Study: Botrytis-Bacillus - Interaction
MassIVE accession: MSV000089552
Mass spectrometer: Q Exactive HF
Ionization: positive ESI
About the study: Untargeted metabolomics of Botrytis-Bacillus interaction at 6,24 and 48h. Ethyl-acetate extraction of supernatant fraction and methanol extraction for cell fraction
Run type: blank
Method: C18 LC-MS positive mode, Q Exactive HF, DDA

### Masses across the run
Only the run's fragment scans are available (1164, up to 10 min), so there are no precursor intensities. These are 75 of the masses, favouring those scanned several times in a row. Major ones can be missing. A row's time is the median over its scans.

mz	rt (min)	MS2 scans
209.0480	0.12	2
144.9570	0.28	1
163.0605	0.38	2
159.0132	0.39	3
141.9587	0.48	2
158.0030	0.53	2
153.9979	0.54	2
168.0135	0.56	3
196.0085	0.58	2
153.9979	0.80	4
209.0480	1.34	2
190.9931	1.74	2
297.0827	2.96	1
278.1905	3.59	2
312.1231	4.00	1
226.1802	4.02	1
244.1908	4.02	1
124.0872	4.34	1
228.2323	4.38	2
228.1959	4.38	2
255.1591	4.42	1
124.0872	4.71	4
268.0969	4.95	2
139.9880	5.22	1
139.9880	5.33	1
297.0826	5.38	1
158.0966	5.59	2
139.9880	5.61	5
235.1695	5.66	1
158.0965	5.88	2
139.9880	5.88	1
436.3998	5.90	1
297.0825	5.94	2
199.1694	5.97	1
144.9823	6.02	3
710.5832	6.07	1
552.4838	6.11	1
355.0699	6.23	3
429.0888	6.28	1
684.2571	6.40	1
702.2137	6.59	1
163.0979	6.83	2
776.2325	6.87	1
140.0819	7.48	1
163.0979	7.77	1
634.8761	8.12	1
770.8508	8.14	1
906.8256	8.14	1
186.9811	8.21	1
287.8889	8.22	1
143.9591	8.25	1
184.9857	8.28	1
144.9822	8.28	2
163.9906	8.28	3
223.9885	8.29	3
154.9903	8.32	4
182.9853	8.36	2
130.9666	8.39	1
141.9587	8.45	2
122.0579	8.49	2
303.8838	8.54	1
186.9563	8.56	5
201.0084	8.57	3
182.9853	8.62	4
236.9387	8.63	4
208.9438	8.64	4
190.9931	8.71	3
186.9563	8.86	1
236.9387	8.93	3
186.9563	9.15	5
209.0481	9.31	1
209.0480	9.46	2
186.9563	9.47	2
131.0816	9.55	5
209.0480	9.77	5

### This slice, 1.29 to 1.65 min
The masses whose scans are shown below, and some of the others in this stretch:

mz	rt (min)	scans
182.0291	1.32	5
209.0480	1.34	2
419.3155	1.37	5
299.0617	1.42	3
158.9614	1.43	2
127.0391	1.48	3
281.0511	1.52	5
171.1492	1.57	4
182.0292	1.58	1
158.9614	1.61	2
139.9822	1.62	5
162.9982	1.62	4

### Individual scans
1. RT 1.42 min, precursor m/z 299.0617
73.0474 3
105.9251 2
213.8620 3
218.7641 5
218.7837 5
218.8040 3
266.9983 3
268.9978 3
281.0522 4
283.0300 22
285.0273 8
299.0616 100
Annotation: Ion formula probably C12H16N2O3PS+. A better scan would help confirm this.

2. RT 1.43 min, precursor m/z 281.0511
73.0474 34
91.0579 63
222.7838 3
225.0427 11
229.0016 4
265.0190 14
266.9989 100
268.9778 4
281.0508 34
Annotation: Likely siloxane background ion. Confidence 0.95.

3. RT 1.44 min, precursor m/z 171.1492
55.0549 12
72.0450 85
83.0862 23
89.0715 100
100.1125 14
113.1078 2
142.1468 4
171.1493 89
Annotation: Likely formula C9H18N2O ([M+H]+, ion C9H19N2O+). Confidence 0.90.
Ranked candidates for C9H18N2O [M+H]+:
3-Cyclohexyl-1,1-dimethylurea, CN(C)C(=O)NC1CCCCC1, p=0.28
not listed, p=0.72
Assigned peaks:
55.0549: C4H7+ loss of C5H12N2O
72.0450: C3H6NO+ loss of C6H13N
83.0862: C6H11+ loss of C3H8N2O
89.0715: C3H9N2O+ loss of C6H10
100.1125: C6H14N+ loss of C3H5NO
171.1493: precursor

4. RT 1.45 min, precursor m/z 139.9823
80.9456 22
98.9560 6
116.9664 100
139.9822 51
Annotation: Likely inorganic or metal-containing ion. Confidence 0.80.

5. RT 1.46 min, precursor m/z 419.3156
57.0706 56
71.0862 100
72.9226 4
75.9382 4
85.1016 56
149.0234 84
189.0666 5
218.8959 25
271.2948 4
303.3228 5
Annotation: Likely formula C26H42O4 ([M+H]+, ion C26H43O4+). Confidence 0.96.
Assigned peaks:
57.0706: C4H9+
71.0862: C5H11+
85.1016: C6H13+
149.0234: C8H5O3+

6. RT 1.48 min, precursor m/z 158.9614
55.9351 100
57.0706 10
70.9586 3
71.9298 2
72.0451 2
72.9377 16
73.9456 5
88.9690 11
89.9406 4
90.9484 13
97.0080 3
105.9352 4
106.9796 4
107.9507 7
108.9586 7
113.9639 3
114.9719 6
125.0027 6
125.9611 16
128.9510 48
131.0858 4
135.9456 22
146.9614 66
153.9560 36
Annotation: Likely salt cluster ion. Confidence 0.80.

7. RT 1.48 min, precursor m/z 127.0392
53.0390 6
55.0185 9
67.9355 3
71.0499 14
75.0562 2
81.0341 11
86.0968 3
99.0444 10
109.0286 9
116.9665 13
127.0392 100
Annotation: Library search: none. No formula scored well. Precursor loses H2O to 109.0286, CO to 99.0444, CH2O2 to 81.0341, C2H2O3 to 53.0390. Low-mass fragments fit 109.0286 C6H5O2+, 99.0444 C5H7O2+, 81.0341 C5H5O+, 53.0390 C4H5+.

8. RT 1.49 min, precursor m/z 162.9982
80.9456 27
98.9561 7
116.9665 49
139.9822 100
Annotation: Likely inorganic or metal-containing ion. Confidence 0.80.

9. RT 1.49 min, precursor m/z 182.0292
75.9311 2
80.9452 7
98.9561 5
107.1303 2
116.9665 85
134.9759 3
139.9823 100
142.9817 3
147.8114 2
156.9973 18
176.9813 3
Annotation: Likely inorganic or metal-containing ion. Confidence 0.80.

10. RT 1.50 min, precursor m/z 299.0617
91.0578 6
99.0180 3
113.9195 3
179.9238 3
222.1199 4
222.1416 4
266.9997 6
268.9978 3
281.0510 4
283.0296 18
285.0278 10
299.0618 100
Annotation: Likely metal adduct ion. Confidence 0.52.

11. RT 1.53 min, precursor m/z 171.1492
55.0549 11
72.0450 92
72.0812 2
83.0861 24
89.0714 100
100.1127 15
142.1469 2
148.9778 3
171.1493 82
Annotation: Likely formula C9H18N2O ([M+H]+, ion C9H19N2O+). Confidence 0.90.
Ranked candidates for C9H18N2O [M+H]+:
3-Cyclohexyl-1,1-dimethylurea, CN(C)C(=O)NC1CCCCC1, p=0.28
not listed, p=0.72
Assigned peaks:
55.0549: C4H7+ loss of C5H12N2O
72.0450: C3H6NO+ loss of C6H13N
83.0861: C6H11+ loss of C3H8N2O
89.0714: C3H9N2O+ loss of C6H10
100.1127: C6H14N+ loss of C3H5NO
171.1493: precursor

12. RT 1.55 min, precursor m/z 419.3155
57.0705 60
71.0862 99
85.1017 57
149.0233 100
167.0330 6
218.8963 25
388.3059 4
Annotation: Likely formula C26H42O4 ([M+H]+, ion C26H43O4+). Confidence 0.97.
Assigned peaks:
57.0705: C4H9+
71.0862: C5H11+
85.1017: C6H13+
149.0233: C8H5O3+

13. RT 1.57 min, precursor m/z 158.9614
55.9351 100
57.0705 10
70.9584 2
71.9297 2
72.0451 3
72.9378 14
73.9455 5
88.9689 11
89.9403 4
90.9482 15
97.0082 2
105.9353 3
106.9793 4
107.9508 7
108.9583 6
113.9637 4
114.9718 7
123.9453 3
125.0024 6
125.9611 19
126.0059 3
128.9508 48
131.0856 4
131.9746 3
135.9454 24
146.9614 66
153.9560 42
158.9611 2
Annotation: Likely salt cluster ion. Confidence 0.80.

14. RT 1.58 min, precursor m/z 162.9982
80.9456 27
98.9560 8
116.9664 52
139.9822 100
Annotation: Likely inorganic or metal-containing ion. Confidence 0.80.

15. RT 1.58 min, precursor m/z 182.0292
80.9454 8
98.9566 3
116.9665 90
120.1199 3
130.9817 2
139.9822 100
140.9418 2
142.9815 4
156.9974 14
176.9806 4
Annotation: Likely inorganic or metal-containing ion. Confidence 0.80.

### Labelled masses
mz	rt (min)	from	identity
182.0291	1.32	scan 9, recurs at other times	probably an inorganic or metal-containing ion (perhaps background, or a peak's tail)
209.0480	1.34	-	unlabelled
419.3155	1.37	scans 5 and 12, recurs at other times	probably C26H42O4 [M+H]+ (perhaps background, or a peak's tail)
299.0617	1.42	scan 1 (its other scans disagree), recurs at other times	tentatively C12H16N2O3PS+ (perhaps background, or a peak's tail)
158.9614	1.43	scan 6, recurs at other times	probably a salt cluster ion (perhaps background, or a peak's tail)
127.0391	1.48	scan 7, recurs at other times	unlabelled (perhaps background, or a peak's tail)
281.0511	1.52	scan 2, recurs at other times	probably a siloxane background ion (perhaps background, or a peak's tail)
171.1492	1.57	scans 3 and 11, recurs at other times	probably C9H18N2O [M+H]+ (perhaps background, or a peak's tail)
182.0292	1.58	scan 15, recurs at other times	probably an inorganic or metal-containing ion (perhaps background, or a peak's tail)
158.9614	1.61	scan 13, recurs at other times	probably a salt cluster ion (perhaps background, or a peak's tail)
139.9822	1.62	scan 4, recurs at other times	probably an inorganic or metal-containing ion (perhaps background, or a peak's tail)
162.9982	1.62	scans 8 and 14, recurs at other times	probably an inorganic or metal-containing ion (perhaps background, or a peak's tail)